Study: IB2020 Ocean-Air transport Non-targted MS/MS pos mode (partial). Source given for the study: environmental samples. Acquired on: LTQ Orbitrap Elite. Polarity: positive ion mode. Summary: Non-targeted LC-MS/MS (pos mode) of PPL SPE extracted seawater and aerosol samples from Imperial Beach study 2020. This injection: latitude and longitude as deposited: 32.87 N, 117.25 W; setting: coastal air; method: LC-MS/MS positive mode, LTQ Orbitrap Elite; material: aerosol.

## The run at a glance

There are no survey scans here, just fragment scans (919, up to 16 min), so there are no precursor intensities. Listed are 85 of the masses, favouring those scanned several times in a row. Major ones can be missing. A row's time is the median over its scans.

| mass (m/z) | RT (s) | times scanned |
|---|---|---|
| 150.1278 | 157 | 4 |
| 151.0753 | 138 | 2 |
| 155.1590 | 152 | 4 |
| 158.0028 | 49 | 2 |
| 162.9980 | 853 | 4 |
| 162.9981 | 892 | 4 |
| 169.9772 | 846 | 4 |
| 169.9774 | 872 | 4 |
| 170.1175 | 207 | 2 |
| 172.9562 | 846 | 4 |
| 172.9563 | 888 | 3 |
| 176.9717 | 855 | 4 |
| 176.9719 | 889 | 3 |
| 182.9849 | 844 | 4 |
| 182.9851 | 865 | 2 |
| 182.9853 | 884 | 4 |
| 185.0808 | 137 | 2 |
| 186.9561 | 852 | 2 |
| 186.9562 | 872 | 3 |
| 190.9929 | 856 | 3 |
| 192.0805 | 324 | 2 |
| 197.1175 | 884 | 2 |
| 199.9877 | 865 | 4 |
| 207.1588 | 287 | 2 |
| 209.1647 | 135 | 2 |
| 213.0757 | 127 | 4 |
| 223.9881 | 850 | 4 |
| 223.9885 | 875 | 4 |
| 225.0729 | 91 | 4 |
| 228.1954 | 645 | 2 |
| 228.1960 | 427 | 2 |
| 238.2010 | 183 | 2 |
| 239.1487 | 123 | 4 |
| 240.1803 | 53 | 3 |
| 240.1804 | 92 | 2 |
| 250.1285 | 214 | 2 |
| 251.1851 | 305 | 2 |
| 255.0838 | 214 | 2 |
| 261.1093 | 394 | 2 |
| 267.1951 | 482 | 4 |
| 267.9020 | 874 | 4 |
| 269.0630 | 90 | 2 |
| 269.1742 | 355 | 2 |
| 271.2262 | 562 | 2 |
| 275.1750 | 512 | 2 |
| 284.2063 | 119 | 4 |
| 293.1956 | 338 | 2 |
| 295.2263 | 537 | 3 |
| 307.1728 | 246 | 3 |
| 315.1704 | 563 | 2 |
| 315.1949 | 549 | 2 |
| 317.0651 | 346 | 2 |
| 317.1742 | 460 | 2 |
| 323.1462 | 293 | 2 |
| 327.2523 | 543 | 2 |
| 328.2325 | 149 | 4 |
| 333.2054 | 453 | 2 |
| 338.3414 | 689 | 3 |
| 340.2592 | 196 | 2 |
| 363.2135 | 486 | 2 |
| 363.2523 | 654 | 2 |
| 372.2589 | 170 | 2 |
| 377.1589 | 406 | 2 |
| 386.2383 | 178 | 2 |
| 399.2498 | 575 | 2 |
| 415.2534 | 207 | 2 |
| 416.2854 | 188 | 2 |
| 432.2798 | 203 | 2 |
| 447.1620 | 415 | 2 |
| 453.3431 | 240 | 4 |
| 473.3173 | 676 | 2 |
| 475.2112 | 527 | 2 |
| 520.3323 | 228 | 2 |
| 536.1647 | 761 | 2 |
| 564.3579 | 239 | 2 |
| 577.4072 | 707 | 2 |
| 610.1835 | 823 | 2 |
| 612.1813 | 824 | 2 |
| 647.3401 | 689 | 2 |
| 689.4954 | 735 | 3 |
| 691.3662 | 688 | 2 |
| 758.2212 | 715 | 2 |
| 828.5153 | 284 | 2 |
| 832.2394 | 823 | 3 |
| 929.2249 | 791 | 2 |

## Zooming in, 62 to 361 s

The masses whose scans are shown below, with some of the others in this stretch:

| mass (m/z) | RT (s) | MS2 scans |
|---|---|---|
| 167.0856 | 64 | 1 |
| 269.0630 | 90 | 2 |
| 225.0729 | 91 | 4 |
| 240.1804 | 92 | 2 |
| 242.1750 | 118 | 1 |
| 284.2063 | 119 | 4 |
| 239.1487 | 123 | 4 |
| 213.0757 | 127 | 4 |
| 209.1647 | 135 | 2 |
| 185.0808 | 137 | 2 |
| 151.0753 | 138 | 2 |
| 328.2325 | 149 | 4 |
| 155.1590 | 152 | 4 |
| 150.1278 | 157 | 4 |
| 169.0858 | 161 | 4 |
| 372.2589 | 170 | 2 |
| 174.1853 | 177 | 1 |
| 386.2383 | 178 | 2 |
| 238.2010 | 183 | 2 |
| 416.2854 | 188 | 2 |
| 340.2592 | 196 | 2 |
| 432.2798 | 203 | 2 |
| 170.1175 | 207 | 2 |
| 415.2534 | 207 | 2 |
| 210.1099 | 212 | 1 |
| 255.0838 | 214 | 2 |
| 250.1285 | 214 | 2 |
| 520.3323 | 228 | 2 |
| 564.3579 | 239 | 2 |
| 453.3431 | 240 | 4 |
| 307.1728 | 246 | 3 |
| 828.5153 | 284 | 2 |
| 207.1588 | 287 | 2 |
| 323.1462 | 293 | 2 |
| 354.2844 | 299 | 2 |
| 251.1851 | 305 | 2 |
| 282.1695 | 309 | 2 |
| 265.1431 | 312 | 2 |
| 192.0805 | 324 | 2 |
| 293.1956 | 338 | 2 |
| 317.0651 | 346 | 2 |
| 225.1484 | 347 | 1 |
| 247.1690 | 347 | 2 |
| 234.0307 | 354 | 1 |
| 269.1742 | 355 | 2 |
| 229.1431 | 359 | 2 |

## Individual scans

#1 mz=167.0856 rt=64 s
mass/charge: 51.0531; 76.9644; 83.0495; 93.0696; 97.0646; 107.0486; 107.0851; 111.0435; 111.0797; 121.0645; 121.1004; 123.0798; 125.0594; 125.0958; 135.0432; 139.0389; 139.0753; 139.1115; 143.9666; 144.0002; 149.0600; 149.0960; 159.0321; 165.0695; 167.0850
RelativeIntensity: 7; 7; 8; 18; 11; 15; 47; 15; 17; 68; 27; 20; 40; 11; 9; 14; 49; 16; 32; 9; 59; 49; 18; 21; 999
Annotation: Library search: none. No formula scored well.

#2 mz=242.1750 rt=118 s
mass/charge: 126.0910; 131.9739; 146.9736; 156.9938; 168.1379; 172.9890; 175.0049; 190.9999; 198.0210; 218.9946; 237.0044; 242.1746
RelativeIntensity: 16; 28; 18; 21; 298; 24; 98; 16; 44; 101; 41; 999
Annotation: Tentative composition C13H24NO3+.
Annotated peaks: 126.0910 C7H12NO+ (C6H12O2 lost) | 168.1379 C10H18NO+ (C3H6O2 lost) | 242.1746 C13H24NO3+ (precursor)

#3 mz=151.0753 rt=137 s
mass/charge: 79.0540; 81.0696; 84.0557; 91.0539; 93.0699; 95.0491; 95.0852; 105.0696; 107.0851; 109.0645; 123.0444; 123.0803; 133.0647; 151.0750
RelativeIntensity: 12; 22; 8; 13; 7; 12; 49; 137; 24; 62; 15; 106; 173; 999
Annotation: The ion is C9H11O2+.
Annotated peaks: 79.0540 C6H7+ (C3H4O2 lost) | 81.0696 C6H9+ (C3H2O2 lost) | 91.0539 C7H7+ (C2H4O2 lost) | 93.0699 C7H9+ (C2H2O2 lost) | 95.0491 C6H7O+ (C3H4O lost) | 95.0852 C7H11+ (C2O2 lost) | 105.0696 C8H9+ (CH2O2 lost) | 107.0851 C8H11+ (CO2 lost) | 109.0645 C7H9O+ (C2H2O lost) | 123.0444 C7H7O2+ (C2H4 lost) | 123.0803 C8H11O+ (CO lost) | 133.0647 C9H9O+ (H2O lost) | 151.0750 C9H11O2+ (precursor)

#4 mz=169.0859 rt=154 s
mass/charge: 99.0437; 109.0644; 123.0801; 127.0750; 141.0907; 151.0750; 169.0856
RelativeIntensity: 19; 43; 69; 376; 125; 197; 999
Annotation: Ion C9H13O3+, likely [M+H]+ of C9H12O3; structure open.
Chance of each structure for C9H12O3 [M+H]+: 3-methyl-4,7-dioxooct-2-enal, CC(=O)CCC(=O)C(C)=CC=O, p=0.06 | 3-acetyl-4-methylhex-3-ene-2,5-dione, CC(=O)C(C)=C(C(C)=O)C(C)=O, p=0.05 | 4-acetylhept-3-ene-2,6-dione, CC(=O)C=C(CC(C)=O)C(C)=O, p=0.04 | CC(=O)C1=C(C)OC2OCCC12, p=0.04 | not listed, p=0.81
Annotated peaks: 99.0437 C5H7O2+ (C4H6O lost) | 109.0644 C7H9O+ (C2H4O2 lost) | 123.0801 C8H11O+ (CH2O2 lost) | 127.0750 C7H11O2+ (C2H2O lost) | 141.0907 C8H13O2+ (CO lost) | 151.0750 C9H11O2+ (H2O lost) | 169.0856 C9H13O3+ (precursor)

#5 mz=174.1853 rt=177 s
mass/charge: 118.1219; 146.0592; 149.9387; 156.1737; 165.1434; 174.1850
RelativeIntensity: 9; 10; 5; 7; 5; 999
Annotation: Ion C10H24NO+, likely [M+H]+ of C10H23NO; structure open.

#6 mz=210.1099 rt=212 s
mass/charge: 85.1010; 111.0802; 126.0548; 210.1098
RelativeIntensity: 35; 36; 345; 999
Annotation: Ion C9H17NNaO3+, likely [M+Na]+ of C9H17NO3; structure open. Another ion of the same compound would help confirm this.
Annotated peaks: 85.1010 C6H13+ (C3H4NNaO3 lost) | 111.0802 C7H11O+ (C2H6NNaO2 lost) | 126.0548 C6H8NO2+ | 210.1098 C9H17NNaO3+ (precursor)

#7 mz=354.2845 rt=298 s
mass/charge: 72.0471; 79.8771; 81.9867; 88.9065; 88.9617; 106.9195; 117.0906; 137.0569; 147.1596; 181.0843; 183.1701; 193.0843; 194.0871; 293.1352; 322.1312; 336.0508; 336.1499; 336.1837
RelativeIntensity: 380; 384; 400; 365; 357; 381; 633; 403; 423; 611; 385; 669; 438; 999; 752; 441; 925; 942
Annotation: The ion is C17H40NO6+. A better scan would help confirm this.

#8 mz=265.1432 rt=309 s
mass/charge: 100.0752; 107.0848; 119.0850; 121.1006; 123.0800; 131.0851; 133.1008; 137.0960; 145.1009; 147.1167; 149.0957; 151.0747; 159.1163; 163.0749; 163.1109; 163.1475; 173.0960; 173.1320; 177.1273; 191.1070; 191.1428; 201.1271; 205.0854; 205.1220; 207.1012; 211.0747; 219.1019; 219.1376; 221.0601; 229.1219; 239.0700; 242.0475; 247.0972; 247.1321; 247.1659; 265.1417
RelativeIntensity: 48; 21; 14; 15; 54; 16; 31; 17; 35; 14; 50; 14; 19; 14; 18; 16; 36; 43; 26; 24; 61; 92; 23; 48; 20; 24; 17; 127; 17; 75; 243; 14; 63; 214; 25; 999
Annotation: [M+H]+ of C15H20O4; best candidate, uncertain: CC(C(=O)O)=C1CCC2(C)CCC(=O)C(C)C2C1=O.
Chance of each structure for C15H20O4 [M+H]+: CC(C(=O)O)=C1CCC2(C)CCC(=O)C(C)C2C1=O, p=0.55 | CC1CCC2C(C)C(=O)OC2C2OC1=CC(=O)C2C, p=0.07 | CC1=C2C3OC(=O)C(C)C3CCC(C)(O)C2CC1=O, p=0.04 | not listed, p=0.34
Annotated peaks: 107.0848 C8H11+ (C7H10O4 lost) | 119.0850 C9H11+ (C6H10O4 lost) | 121.1006 C9H13+ (C6H8O4 lost) | 123.0800 C8H11O+ (C7H10O3 lost) | 131.0851 C10H11+ (C5H10O4 lost) | 133.1008 C10H13+ (C5H8O4 lost) | 137.0960 C9H13O+ (C6H8O3 lost) | 145.1009 C11H13+ (C4H8O4 lost) | 147.1167 C11H15+ (C4H6O4 lost) | 149.0957 C10H13O+ (C5H8O3 lost) | 151.0747 C9H11O2+ (C6H10O2 lost) | 159.1163 C12H15+ (C3H6O4 lost) | 163.0749 C10H11O2+ (C5H10O2 lost) | 163.1109 C11H15O+ (C4H6O3 lost) | 163.1475 C12H19+ (C3H2O4 lost) | 173.0960 C12H13O+ (C3H8O3 lost) | 173.1320 C13H17+ (C2H4O4 lost) | 177.1273 C12H17O+ (C3H4O3 lost) | 191.1070 C12H15O2+ (C3H6O2 lost) | 191.1428 C13H19O+ (C2H2O3 lost) | 201.1271 C14H17O+ (CH2O2 + H2O lost) | 205.0854 C12H13O3+ (C3H8O lost) | 205.1220 C13H17O2+ (C2H4O2 lost) | 207.1012 C12H15O3+ (C3H6O lost) | 219.1019 C13H15O3+ (C2H6O lost) | 219.1376 C14H19O2+ (CH2O2 lost) | 229.1219 C15H17O2+ (2 H2O lost) | 247.1321 C15H19O3+ (H2O lost) | 265.1417 C15H21O4+ (precursor)

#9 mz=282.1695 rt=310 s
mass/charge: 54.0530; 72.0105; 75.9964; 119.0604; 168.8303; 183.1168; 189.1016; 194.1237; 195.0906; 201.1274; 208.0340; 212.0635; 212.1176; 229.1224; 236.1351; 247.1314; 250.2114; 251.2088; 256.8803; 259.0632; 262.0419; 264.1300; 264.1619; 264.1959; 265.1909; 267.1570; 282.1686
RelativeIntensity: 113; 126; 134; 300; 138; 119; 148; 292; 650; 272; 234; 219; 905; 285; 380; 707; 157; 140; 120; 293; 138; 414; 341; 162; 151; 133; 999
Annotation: Appears at about the same time as scan 8, and the two masses fit one molecule, C15H20O4, as [M+H]+ there and [M+NH4]+ here. The ion is then C15H24NO4+.

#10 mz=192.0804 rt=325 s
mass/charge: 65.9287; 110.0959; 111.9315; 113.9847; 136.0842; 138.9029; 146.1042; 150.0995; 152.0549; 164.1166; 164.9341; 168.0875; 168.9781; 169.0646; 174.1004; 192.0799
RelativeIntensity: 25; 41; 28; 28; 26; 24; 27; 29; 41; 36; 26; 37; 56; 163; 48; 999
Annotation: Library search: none. No formula scored well.

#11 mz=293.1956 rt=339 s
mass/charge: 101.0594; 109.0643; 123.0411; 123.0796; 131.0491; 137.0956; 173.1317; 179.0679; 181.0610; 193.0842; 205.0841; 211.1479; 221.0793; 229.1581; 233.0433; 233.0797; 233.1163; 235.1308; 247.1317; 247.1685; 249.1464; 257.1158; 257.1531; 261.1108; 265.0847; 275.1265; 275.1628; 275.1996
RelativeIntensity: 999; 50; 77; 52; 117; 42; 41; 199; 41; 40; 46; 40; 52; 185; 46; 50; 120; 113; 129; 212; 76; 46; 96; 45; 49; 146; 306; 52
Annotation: The ion is C14H29O6+.

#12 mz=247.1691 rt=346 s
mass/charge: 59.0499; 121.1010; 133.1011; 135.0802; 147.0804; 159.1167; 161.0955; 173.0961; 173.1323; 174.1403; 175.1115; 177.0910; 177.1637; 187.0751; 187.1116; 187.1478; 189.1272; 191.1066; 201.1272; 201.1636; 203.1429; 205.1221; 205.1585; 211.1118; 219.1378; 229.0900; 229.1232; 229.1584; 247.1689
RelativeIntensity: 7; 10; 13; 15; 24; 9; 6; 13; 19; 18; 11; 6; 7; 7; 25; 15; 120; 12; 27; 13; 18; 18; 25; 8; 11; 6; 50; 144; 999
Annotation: Ion C16H23O2+, likely [M+H]+ of C16H22O2; structure open.
Chance of each structure for C16H22O2 [M+H]+: CC(=O)C=C(C)C=CC1C(C)=CC(=O)CC1(C)C, p=0.06 | 10-butyl-2-methyltricyclo[6.3.0.01,5]undec-10-ene-3,7-dione, CCCCC1=CC23C(CC(=O)C2C)CC(=O)C3C1, p=0.05 | not listed, p=0.89
Annotated peaks: 59.0499 C3H7O+ (C13H16O lost) | 121.1010 C9H13+ (C7H10O2 lost) | 133.1011 C10H13+ (C6H10O2 lost) | 135.0802 C9H11O+ (C7H12O lost) | 147.0804 C10H11O+ (C6H12O lost) | 159.1167 C12H15+ (C4H8O2 lost) | 161.0955 C11H13O+ (C5H10O lost) | 173.0961 C12H13O+ (C4H10O lost) | 173.1323 C13H17+ (C3H6O2 lost) | 174.1403 C13H18+• | 175.1115 C12H15O+ (C4H8O lost) | 177.0910 C11H13O2+ (C5H10 lost) | 177.1637 C13H21+ (C3H2O2 lost) | 187.1116 C13H15O+ (C3H8O lost) | 187.1478 C14H19+ (C2H4O2 lost) | 189.1272 C13H17O+ (C3H6O lost) | 191.1066 C12H15O2+ (C4H8 lost) | 201.1272 C14H17O+ (C2H6O lost) | 201.1636 C15H21+ (CH2O2 lost) | 203.1429 C14H19O+ (C2H4O lost) | 205.1221 C13H17O2+ (C3H6 lost) | 205.1585 C14H21O+ (C2H2O lost) | 219.1378 C14H19O2+ (C2H4 lost) | 229.1584 C16H21O+ (H2O lost) | 247.1689 C16H23O2+ (precursor)

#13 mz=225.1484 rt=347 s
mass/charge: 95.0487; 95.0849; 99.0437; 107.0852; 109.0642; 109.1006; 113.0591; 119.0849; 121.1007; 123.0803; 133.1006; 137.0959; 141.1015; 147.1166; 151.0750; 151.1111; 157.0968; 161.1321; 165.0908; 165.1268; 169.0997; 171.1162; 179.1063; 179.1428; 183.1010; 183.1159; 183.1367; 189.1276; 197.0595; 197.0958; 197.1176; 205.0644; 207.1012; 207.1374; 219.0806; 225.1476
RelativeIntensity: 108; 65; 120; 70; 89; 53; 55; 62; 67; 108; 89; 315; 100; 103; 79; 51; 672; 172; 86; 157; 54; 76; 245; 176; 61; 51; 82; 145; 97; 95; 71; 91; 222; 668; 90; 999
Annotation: Ion C13H21O3+, likely [M+H]+ of C13H20O3; structure open. A better scan would help confirm this.
Annotated peaks: 95.0487 C6H7O+ (C7H14O2 lost) | 95.0849 C7H11+ (C6H10O3 lost) | 99.0437 C5H7O2+ (C8H14O lost) | 107.0852 C8H11+ (C5H10O3 lost) | 109.0642 C7H9O+ (C6H12O2 lost) | 109.1006 C8H13+ (C5H8O3 lost) | 113.0591 C6H9O2+ (C7H12O lost) | 119.0849 C9H11+ (C4H10O3 lost) | 121.1007 C9H13+ (C4H8O3 lost) | 123.0803 C8H11O+ (C5H10O2 lost) | 133.1006 C10H13+ (C3H8O3 lost) | 137.0959 C9H13O+ (C4H8O2 lost) | 147.1166 C11H15+ (C2H6O3 lost) | 151.0750 C9H11O2+ (C4H10O lost) | 151.1111 C10H15O+ (C3H6O2 lost) | 161.1321 C12H17+ (CH2O2 + H2O lost) | 165.0908 C10H13O2+ (C3H8O lost) | 165.1268 C11H17O+ (C2H4O2 lost) | 171.1162 C13H15+ (3 H2O lost) | 179.1063 C11H15O2+ (C2H6O lost) | 179.1428 C12H19O+ (CH2O2 lost) | 183.1010 C10H15O3+ (C3H6 lost) | 183.1367 C11H19O2+ (C2H2O lost) | 189.1276 C13H17O+ (2 H2O lost) | 197.1176 C11H17O3+ (C2H4 lost) | 207.1374 C13H19O2+ (H2O lost) | 225.1476 C13H21O3+ (precursor)

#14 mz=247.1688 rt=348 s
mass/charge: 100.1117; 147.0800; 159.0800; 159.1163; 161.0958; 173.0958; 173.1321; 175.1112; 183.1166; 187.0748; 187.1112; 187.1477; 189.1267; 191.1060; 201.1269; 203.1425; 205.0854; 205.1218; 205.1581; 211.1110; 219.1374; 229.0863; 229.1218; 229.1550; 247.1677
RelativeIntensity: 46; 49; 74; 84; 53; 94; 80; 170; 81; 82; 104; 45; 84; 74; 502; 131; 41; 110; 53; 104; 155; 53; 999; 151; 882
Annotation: The ion is C16H23O2+.

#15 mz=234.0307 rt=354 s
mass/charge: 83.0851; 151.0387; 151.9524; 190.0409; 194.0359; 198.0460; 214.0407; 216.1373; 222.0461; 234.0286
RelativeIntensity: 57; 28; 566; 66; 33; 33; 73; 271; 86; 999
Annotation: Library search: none. No formula scored well. Precursor loses CO2 to 190.0409.

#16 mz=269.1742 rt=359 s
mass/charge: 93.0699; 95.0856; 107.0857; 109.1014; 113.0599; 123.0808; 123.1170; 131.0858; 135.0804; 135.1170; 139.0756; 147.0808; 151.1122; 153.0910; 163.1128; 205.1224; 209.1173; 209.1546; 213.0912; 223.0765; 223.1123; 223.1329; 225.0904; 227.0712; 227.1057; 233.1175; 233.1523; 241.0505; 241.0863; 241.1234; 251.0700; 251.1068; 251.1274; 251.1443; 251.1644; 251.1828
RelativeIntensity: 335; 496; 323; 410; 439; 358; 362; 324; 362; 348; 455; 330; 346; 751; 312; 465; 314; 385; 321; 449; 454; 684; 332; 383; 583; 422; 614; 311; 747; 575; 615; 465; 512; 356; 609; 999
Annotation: The ion is C15H25O4+.
Annotated peaks: 93.0699 C7H9+ (C8H16O4 lost) | 95.0856 C7H11+ (C8H14O4 lost) | 107.0857 C8H11+ (C7H14O4 lost) | 109.1014 C8H13+ (C7H12O4 lost) | 113.0599 C6H9O2+ (C9H16O2 lost) | 123.0808 C8H11O+ (C7H14O3 lost) | 123.1170 C9H15+ (C6H10O4 lost) | 131.0858 C10H11+ | 135.0804 C9H11O+ (C6H14O3 lost) | 135.1170 C10H15+ (C5H10O4 lost) | 139.0756 C8H11O2+ (C7H14O2 lost) | 147.0808 C10H11O+ | 151.1122 C10H15O+ (C5H10O3 lost) | 153.0910 C9H13O2+ (C6H12O2 lost) | 205.1224 C13H17O2+ | 209.1173 C12H17O3+ (C3H8O lost) | 223.1329 C13H19O3+ (C2H6O lost) | 233.1523 C15H21O2+ (2 H2O lost) | 251.1644 C15H23O3+ (H2O lost)

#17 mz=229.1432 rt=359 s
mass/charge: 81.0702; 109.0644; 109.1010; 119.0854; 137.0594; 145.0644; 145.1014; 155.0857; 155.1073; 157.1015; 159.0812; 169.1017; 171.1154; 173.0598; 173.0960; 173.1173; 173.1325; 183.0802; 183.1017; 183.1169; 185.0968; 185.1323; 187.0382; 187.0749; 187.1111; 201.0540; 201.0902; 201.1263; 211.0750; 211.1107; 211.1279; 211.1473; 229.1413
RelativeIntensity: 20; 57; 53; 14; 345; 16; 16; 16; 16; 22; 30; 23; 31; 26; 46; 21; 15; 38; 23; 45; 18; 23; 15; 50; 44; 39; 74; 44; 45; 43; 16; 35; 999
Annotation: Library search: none. No formula scored well. By mass alone: 173.1173 C9H17O3+, 109.1010 C8H13+, 109.0644 C7H9O+, 81.0702 C6H9+.

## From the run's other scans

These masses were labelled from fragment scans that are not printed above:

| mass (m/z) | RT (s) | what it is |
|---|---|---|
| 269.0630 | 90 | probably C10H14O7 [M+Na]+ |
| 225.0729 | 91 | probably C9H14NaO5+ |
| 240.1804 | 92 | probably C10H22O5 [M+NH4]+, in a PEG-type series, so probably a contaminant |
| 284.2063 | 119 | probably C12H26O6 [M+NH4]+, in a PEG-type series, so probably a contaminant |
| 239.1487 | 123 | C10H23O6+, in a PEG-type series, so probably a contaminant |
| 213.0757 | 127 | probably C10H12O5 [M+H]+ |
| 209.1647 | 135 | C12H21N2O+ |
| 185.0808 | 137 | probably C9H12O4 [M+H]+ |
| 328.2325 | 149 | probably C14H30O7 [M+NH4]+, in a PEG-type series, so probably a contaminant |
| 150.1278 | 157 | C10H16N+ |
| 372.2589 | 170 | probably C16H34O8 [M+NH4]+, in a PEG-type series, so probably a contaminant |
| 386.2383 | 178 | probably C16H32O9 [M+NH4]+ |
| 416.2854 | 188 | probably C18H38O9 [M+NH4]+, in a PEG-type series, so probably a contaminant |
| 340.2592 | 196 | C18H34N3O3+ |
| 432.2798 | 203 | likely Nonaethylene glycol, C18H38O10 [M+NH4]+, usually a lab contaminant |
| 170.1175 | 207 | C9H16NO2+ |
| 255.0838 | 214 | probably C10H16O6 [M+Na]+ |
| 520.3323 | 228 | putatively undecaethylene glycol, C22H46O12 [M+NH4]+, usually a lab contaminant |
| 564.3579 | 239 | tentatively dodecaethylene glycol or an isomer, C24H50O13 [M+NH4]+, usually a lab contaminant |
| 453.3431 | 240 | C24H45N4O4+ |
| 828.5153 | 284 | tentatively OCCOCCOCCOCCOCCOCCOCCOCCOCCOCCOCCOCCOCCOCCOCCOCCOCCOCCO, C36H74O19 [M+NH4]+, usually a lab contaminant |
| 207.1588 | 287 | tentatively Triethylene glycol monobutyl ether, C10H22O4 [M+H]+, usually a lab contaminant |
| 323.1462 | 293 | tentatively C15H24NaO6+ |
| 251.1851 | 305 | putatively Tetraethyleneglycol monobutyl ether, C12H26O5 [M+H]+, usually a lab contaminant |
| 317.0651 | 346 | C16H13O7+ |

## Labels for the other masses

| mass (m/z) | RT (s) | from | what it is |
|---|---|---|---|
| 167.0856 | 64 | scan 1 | unknown |
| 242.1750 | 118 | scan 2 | tentatively C13H24NO3+ |
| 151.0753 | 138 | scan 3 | C9H11O2+ |
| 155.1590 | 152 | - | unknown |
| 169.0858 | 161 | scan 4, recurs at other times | probably C9H12O3 [M+H]+ (perhaps background, or a peak's tail) |
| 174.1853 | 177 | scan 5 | probably C10H23NO [M+H]+ |
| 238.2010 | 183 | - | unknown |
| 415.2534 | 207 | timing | probably [M+H]+ of the molecule that gives 432.2798 (likely Nonaethylene glycol), usually a lab contaminant |
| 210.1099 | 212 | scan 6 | probably C9H17NO3 [M+Na]+ |
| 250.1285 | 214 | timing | probably [M+NH4]+ of the molecule that gives 255.0838 (C10H16O6) |
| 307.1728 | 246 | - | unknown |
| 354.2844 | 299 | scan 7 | probably C17H40NO6+ |
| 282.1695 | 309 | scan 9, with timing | probably [M+NH4]+ of the molecule that gives 265.1431 (tentatively CC(C(=O)O)=C1CCC2(C)CCC(=O)C(C)C2C1=O) |
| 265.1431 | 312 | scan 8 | tentatively CC(C(=O)O)=C1CCC2(C)CCC(=O)C(C)C2C1=O, C15H20O4 [M+H]+ |
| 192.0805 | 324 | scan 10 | unknown |
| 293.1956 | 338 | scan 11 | probably C14H29O6+ |
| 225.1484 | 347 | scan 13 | probably C13H20O3 [M+H]+ |
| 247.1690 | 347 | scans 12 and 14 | probably C16H22O2 [M+H]+ |
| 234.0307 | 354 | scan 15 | unknown |
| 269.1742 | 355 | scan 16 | C15H25O4+ |
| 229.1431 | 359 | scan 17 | unknown |

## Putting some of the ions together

- At 203 s, 2 masses probably come from one molecule, likely Nonaethylene glycol (C18H38O10), usually a lab contaminant: 432.2798 [M+NH4]+ and 415.2534 [M+H]+.
- At 214 s, 2 masses probably come from one molecule, C10H16O6: 255.0838 [M+Na]+ and 250.1285 [M+NH4]+.
- At 312 s, 2 masses probably come from one molecule, tentatively CC(C(=O)O)=C1CCC2(C)CCC(=O)C(C)C2C1=O (C15H20O4): 265.1431 [M+H]+ and 282.1695 [M+NH4]+.